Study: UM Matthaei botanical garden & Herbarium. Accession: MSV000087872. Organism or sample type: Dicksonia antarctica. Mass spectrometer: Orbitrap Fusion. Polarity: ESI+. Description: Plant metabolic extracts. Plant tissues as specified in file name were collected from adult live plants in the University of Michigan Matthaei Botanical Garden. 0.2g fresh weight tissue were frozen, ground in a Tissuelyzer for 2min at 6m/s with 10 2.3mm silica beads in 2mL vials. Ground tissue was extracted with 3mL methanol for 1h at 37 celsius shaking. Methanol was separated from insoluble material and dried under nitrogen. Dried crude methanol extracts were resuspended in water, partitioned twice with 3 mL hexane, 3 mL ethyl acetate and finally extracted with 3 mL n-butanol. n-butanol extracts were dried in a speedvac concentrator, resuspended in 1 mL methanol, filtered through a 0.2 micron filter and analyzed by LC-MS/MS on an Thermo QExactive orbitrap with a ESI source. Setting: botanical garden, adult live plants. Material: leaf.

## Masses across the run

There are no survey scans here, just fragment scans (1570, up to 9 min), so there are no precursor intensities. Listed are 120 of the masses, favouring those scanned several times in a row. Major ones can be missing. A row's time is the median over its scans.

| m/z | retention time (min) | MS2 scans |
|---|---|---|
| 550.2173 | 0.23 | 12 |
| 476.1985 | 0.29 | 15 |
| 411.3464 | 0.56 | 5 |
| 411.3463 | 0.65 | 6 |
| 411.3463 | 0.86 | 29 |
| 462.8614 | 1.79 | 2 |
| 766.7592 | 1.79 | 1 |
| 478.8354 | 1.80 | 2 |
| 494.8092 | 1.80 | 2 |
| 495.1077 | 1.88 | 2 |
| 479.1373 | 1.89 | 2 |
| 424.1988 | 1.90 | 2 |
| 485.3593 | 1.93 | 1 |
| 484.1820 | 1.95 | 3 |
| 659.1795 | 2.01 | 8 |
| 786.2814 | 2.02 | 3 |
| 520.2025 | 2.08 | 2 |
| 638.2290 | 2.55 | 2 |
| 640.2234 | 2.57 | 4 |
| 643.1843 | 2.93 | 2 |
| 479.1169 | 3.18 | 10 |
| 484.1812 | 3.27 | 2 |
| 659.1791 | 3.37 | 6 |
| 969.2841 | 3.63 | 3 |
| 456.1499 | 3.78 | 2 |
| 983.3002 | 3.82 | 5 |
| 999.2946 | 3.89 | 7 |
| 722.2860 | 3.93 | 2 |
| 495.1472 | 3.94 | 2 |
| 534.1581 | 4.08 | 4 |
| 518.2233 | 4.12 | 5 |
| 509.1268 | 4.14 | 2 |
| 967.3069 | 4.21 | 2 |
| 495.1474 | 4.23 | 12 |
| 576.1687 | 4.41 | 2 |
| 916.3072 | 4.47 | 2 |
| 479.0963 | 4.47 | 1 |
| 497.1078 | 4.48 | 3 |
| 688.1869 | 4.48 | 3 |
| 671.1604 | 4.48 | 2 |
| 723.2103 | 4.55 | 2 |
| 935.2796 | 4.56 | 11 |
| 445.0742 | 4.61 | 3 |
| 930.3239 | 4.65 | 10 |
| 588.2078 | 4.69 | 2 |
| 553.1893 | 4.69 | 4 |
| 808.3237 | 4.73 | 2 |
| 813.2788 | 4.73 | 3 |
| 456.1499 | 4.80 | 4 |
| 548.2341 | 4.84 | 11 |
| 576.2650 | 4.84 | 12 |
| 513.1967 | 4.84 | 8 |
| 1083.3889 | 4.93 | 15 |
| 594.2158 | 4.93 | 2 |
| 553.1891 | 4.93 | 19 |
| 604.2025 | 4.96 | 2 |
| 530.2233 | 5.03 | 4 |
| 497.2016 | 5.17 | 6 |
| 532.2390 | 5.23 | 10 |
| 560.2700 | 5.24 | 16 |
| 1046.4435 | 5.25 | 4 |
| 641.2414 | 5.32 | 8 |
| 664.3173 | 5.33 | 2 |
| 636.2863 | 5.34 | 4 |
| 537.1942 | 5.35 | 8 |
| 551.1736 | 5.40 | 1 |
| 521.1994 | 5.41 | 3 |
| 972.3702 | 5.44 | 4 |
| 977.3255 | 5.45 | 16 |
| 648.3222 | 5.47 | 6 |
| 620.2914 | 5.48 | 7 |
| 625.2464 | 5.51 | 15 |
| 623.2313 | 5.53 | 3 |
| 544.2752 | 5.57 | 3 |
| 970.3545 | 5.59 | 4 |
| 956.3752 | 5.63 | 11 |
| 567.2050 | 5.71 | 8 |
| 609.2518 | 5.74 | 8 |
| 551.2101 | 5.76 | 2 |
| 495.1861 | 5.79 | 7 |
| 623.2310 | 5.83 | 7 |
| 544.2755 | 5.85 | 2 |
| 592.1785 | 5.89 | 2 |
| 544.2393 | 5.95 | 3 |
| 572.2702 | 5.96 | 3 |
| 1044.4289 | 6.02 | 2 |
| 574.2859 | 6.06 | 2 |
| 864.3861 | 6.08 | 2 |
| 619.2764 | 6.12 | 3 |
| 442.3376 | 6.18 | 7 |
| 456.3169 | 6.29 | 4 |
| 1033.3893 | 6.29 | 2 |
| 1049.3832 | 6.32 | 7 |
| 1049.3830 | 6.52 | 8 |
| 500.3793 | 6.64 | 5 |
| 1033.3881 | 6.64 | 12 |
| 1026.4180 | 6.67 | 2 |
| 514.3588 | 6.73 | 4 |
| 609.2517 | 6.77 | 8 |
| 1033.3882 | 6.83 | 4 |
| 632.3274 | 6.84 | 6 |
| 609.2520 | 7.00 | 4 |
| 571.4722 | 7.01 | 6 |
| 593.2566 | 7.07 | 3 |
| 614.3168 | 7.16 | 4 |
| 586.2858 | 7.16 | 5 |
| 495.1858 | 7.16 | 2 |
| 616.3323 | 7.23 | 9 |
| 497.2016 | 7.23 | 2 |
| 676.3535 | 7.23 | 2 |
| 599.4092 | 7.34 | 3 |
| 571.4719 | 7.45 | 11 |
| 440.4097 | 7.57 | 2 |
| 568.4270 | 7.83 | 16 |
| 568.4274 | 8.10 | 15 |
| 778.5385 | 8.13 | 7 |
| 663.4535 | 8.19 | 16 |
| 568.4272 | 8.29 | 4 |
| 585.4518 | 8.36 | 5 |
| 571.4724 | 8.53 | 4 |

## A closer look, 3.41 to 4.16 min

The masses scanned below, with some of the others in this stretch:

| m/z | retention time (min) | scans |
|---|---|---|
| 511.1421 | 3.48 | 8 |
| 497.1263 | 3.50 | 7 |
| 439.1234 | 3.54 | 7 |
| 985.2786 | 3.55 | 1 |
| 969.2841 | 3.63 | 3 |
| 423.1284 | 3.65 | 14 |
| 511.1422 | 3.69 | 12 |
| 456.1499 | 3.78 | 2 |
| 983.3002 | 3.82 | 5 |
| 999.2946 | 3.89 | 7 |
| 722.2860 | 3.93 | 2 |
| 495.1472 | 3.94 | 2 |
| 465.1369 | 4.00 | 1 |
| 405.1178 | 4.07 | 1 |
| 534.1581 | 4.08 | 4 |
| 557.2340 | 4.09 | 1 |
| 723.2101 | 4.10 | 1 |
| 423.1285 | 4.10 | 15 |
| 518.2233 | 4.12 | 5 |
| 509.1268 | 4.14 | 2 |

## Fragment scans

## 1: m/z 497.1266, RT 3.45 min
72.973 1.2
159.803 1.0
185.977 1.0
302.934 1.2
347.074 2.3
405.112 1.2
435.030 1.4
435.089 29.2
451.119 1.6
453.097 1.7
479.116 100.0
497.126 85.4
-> Best ion formula, uncertain: C20H26NaO13+. A better scan would help confirm this. Confidence 0.69.
Assigned peaks:
m/z 497.126 C20H26NaO13+ precursor
m/z 479.116 C20H24NaO12+ (H2O lost)
m/z 435.089 C18H20NaO11+ (C2H6O2 lost)

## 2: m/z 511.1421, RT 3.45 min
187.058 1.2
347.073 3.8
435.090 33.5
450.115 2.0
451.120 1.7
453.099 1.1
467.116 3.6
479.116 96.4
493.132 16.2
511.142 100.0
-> Best ion formula, uncertain: C21H28NaO13+. Confidence 0.62.
Assigned peaks:
m/z 511.142 C21H28NaO13+ precursor
m/z 493.132 C21H26NaO12+ (H2O lost)
m/z 479.116 C20H24NaO12+ (CH4O lost)
m/z 435.090 C18H20NaO11+ (C3H8O2 lost)

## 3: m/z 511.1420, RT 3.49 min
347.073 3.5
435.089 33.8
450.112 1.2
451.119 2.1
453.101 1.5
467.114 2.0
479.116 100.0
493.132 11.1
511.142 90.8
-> Best ion formula, uncertain: C21H28NaO13+. Confidence 0.62.
Assigned peaks:
m/z 511.142 C21H28NaO13+ precursor
m/z 493.132 C21H26NaO12+ (H2O lost)
m/z 479.116 C20H24NaO12+ (CH4O lost)
m/z 435.089 C18H20NaO11+ (C3H8O2 lost)

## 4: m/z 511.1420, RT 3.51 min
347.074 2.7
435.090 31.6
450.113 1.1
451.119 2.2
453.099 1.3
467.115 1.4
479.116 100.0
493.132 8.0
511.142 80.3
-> Best ion formula, uncertain: C21H28NaO13+. Confidence 0.62.
Assigned peaks:
m/z 511.142 C21H28NaO13+ precursor
m/z 493.132 C21H26NaO12+ (H2O lost)
m/z 479.116 C20H24NaO12+ (CH4O lost)
m/z 435.090 C18H20NaO11+ (C3H8O2 lost)

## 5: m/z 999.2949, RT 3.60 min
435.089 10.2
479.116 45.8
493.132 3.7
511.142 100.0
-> Best ion formula, uncertain: C42H56NaO26+. This ion alone may not settle the call. Confidence 0.68.
Assigned peaks:
m/z 511.142 C21H28NaO13+
m/z 479.116 C20H24NaO12+
m/z 435.089 C18H20NaO11+

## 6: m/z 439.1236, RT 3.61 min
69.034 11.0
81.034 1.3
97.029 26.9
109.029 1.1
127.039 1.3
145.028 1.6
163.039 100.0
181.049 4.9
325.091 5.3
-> Ion C20H23O11+, likely [M+H]+ of C20H22O11; structure open. Confidence 0.82.
Assigned peaks:
m/z 325.091 C15H17O8+ (C5H6O3 lost)
m/z 181.049 C9H9O4+
m/z 97.029 C5H5O2+
m/z 69.034 C4H5O+
Structure candidates for C20H22O11 [M+H]+, most likely first:
0.14 O=C(C=Cc1ccc(O)c(O)c1)OCC1OC(OCC2=CCOC2=O)C(O)C(O)C1O (in silico)
0.86 not listed

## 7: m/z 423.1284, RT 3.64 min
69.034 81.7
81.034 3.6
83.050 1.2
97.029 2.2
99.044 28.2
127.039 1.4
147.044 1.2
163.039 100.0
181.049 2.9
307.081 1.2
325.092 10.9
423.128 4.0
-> Tentatively C=C(CCO)C(=O)OCC1OC(OC(=O)C=Cc2ccc(O)c(O)c2)C(O)C(O)C1O or a related isomer (C20H24O11, [M+H-H2O]+). Confidence 0.51.
Assigned peaks:
m/z 423.128 C20H23O10+ precursor
m/z 325.092 C15H17O8+ (C5H6O2 lost)
m/z 99.044 C5H7O2+
m/z 69.034 C4H5O+
Structure candidates for C20H24O11 [M+H-H2O]+, most likely first:
0.41 C=C(CCO)C(=O)OCC1OC(OC(=O)C=Cc2ccc(O)c(O)c2)C(O)C(O)C1O
0.59 not listed

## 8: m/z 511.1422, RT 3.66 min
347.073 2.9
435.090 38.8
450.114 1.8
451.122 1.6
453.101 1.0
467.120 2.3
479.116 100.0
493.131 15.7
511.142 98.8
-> Best ion formula, uncertain: C21H28NaO13+. Confidence 0.62.
Assigned peaks:
m/z 511.142 C21H28NaO13+ precursor
m/z 493.131 C21H26NaO12+ (H2O lost)
m/z 479.116 C20H24NaO12+ (CH4O lost)
m/z 435.090 C18H20NaO11+ (C3H8O2 lost)

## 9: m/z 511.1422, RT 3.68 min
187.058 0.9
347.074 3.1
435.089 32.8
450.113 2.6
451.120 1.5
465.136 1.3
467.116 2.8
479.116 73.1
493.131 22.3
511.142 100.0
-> Best ion formula, uncertain: C21H28NaO13+. Confidence 0.62.
Assigned peaks:
m/z 511.142 C21H28NaO13+ precursor
m/z 493.131 C21H26NaO12+ (H2O lost)
m/z 479.116 C20H24NaO12+ (CH4O lost)
m/z 435.089 C18H20NaO11+ (C3H8O2 lost)
m/z 347.074 C15H16NaO8+ (C6H12O5 lost)

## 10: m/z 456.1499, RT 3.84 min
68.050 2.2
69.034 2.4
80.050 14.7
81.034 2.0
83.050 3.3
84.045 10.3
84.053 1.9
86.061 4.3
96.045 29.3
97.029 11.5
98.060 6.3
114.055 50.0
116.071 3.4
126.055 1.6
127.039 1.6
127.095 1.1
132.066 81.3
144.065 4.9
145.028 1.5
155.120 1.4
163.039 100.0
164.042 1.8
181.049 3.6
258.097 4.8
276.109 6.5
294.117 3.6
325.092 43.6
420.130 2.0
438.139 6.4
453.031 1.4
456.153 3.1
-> The ion is C20H26NO11+. Confidence 0.97.
Assigned peaks:
m/z 456.153 C20H26NO11+ precursor
m/z 438.139 C20H24NO10+ (H2O lost)
m/z 325.092 C15H17O8+ (C5H9NO3 lost)
m/z 276.109 C11H18NO7+ (C9H8O4 lost)
m/z 258.097 C11H16NO6+ (C9H10O5 lost)
m/z 144.065 C6H10NO3+
m/z 132.066 C5H10NO3+
m/z 114.055 C5H8NO2+
m/z 98.060 C5H8NO+
m/z 97.029 C5H5O2+
m/z 96.045 C5H6NO+
m/z 86.061 C4H8NO+
m/z 84.045 C4H6NO+
m/z 80.050 C5H6N+

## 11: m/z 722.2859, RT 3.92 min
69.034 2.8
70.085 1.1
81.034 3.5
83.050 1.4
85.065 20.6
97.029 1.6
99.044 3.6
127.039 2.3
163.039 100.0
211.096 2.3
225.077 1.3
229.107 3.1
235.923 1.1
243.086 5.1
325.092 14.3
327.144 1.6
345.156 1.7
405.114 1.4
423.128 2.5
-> Ion C31H48NO18+; neutral C31H44O18, RDBE 10; structure open.
Assigned peaks:
m/z 325.092 C15H17O8+
m/z 243.086 C11H15O6+
m/z 85.065 C5H9O+

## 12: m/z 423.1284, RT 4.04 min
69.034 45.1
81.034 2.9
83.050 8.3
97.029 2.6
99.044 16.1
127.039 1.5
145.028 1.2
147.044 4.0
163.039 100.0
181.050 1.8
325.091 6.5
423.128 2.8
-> Tentatively C=C(CCO)C(=O)OCC1OC(OC(=O)C=Cc2ccc(O)c(O)c2)C(O)C(O)C1O or a related isomer (C20H24O11, [M+H-H2O]+). Confidence 0.51.
Assigned peaks:
m/z 423.128 C20H23O10+ precursor
m/z 325.091 C15H17O8+ (C5H6O2 lost)
m/z 99.044 C5H7O2+
m/z 83.050 C5H7O+
m/z 69.034 C4H5O+
Structure candidates for C20H24O11 [M+H-H2O]+, most likely first:
0.41 C=C(CCO)C(=O)OCC1OC(OC(=O)C=Cc2ccc(O)c(O)c2)C(O)C(O)C1O
0.59 not listed

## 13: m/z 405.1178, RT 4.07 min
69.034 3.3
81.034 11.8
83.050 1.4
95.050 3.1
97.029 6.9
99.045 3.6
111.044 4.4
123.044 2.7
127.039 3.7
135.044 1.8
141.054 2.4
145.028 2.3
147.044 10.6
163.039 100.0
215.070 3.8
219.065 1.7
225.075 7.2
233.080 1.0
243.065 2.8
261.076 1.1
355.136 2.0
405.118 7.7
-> Best ion formula, uncertain: C20H21O9+. Confidence 0.71.
Assigned peaks:
m/z 405.118 C20H21O9+ precursor
m/z 225.075 C11H13O5+ (C9H8O4 lost)
m/z 147.044 C9H7O2+
m/z 111.044 C6H7O2+
m/z 97.029 C5H5O2+
m/z 81.034 C5H5O+

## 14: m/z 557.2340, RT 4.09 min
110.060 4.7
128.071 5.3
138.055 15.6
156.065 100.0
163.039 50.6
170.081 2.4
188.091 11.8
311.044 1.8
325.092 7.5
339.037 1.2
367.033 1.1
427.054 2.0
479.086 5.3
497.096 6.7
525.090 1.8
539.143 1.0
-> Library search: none. Tentative formulas, best first: C25H37N2O12+, score 0.25. By mass alone: 128.071 C6H10NO2+.

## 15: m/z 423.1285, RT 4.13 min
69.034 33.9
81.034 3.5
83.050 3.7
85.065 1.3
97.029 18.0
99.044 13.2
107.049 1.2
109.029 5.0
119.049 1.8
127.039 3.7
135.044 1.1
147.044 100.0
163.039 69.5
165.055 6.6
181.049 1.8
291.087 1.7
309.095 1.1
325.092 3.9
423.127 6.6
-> The ion is C20H23O10+. Confidence 0.97.
Assigned peaks:
m/z 423.127 C20H23O10+ precursor
m/z 165.055 C9H9O3+
m/z 147.044 C9H7O2+
m/z 109.029 C6H5O2+
m/z 99.044 C5H7O2+
m/z 97.029 C5H5O2+
m/z 69.034 C4H5O+

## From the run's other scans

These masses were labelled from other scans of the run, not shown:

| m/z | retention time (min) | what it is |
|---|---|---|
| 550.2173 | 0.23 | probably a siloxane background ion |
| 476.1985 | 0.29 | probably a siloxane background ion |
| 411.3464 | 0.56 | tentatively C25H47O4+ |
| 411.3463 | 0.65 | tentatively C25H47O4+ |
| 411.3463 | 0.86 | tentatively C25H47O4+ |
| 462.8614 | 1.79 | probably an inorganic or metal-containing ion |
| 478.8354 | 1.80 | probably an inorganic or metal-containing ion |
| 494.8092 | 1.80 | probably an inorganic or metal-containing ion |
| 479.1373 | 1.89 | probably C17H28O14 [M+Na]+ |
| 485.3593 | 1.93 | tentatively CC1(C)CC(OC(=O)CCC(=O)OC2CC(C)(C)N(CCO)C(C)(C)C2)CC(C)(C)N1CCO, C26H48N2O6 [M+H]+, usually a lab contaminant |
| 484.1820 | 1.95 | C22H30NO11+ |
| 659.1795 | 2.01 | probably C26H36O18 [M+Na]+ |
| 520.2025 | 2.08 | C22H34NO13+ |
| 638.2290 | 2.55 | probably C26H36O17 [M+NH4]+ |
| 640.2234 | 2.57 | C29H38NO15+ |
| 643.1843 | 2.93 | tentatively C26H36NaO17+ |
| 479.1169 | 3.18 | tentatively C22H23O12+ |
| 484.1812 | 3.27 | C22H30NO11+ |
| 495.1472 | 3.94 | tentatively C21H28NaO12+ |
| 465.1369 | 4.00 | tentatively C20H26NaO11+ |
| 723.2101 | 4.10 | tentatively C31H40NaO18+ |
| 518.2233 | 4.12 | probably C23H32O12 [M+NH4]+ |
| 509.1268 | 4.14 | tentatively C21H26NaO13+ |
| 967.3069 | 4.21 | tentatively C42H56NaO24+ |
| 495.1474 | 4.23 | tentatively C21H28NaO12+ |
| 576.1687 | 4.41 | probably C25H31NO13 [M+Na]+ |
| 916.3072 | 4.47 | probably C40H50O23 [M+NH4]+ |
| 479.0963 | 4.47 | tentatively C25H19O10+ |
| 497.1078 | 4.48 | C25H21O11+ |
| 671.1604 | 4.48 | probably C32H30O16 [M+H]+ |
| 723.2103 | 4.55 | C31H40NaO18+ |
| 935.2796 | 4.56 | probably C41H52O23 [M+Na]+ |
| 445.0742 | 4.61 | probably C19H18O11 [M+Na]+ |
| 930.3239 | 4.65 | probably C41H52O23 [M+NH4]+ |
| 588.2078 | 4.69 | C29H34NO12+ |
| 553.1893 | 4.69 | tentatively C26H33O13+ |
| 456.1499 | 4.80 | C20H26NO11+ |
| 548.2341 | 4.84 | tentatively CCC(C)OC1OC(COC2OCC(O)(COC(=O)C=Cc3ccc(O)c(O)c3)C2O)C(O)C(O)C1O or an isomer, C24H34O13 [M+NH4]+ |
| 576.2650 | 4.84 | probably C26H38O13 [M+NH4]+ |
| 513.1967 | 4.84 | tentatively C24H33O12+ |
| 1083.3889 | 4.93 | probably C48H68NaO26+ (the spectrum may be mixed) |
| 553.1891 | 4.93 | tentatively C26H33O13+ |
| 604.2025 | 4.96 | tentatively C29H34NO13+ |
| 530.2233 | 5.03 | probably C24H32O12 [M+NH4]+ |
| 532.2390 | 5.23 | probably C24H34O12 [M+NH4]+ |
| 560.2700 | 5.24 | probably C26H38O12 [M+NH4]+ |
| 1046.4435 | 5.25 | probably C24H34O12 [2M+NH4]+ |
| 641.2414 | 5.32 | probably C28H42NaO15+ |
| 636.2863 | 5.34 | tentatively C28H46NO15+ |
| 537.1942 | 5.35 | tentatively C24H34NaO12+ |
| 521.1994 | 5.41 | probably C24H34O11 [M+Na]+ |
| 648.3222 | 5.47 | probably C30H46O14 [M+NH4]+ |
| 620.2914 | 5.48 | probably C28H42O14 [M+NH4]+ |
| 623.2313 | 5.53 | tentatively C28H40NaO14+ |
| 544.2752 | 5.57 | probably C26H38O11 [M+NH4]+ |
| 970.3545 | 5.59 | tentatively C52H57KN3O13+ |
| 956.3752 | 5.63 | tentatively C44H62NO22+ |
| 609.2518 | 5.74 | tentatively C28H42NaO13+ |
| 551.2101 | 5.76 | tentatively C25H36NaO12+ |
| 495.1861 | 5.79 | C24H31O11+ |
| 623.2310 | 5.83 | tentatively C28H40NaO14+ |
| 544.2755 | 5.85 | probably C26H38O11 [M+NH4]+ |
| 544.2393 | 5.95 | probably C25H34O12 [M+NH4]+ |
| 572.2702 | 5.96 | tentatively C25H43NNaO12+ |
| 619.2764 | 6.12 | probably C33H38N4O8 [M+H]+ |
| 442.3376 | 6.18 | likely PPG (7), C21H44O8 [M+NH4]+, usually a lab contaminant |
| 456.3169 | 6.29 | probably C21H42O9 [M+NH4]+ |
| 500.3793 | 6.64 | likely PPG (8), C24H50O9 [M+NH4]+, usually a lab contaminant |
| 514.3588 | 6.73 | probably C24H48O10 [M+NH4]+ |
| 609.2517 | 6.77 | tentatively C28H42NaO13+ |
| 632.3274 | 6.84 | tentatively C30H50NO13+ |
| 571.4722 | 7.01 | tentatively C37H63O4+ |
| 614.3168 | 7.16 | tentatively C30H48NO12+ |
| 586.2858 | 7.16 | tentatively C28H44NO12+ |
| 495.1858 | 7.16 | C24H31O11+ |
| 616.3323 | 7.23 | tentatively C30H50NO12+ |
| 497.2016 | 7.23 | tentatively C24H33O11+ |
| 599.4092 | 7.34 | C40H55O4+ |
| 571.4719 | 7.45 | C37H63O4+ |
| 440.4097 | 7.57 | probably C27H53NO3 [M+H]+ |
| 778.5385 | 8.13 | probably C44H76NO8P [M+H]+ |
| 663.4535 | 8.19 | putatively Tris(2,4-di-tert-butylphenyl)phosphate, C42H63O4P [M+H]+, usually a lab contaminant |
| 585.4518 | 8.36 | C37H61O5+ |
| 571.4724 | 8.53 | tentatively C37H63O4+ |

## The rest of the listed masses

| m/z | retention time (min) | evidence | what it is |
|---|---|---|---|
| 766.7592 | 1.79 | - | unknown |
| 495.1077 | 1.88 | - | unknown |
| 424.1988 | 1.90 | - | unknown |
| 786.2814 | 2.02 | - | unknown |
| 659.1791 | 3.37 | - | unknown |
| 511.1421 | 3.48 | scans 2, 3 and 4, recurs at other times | tentatively C21H28NaO13+ (perhaps background, or a peak's tail) |
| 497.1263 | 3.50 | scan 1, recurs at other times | tentatively C20H26NaO13+ (perhaps background, or a peak's tail) |
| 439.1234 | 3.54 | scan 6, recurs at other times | probably C20H22O11 [M+H]+ (perhaps background, or a peak's tail) |
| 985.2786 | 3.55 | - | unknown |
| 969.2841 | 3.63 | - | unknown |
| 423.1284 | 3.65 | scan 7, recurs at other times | tentatively C=C(CCO)C(=O)OCC1OC(OC(=O)C=Cc2ccc(O)c(O)c2)C(O)C(O)C1O or an isomer, C20H24O11 [M+H-H2O]+ (perhaps background, or a peak's tail) |
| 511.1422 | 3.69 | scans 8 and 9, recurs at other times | tentatively C21H28NaO13+ (perhaps background, or a peak's tail) |
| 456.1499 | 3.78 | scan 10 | C20H26NO11+ |
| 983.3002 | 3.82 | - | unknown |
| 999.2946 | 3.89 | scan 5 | tentatively C42H56NaO26+ |
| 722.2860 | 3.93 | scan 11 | C31H48NO18+ |
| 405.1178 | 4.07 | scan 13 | tentatively C20H21O9+ |
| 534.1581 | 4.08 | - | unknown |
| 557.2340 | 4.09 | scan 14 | unknown |
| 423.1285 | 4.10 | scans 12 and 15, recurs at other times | tentatively C=C(CCO)C(=O)OCC1OC(OC(=O)C=Cc2ccc(O)c(O)c2)C(O)C(O)C1O or an isomer, C20H24O11 [M+H-H2O]+ (perhaps background, or a peak's tail) |
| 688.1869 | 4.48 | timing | probably [M+NH4]+ of the molecule that gives 671.1604 (C32H30O16) |
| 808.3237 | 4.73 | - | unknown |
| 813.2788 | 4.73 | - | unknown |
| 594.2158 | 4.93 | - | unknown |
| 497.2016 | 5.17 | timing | probably [M+H-H2O]+ of the molecule that gives 1046.4435 (C24H34O12) |
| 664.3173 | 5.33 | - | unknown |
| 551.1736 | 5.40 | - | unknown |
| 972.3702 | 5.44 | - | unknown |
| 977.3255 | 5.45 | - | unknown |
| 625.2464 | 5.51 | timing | probably [M+Na]+ of the molecule that gives 620.2914 (C28H42O14) |
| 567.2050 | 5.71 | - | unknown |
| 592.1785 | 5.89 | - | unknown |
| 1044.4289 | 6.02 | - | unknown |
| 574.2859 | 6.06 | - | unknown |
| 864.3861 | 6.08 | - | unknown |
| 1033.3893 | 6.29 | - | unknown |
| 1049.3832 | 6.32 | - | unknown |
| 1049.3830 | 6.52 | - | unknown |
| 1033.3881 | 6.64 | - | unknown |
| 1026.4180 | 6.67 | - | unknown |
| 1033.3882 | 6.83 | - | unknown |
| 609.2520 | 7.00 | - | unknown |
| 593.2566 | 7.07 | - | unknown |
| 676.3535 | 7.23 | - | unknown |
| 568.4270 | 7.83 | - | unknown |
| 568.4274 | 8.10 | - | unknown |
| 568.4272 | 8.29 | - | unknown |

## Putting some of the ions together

- At 4.48 min, 2 masses probably come from one molecule, C32H30O16: 671.1604 [M+H]+ and 688.1869 [M+NH4]+.
- At 5.25 min, 2 masses probably come from one molecule, C24H34O12: 1046.4435 [2M+NH4]+ and 497.2016 [M+H-H2O]+.
- At 5.48 min, 2 masses probably come from one molecule, C28H42O14: 620.2914 [M+NH4]+ and 625.2464 [M+Na]+.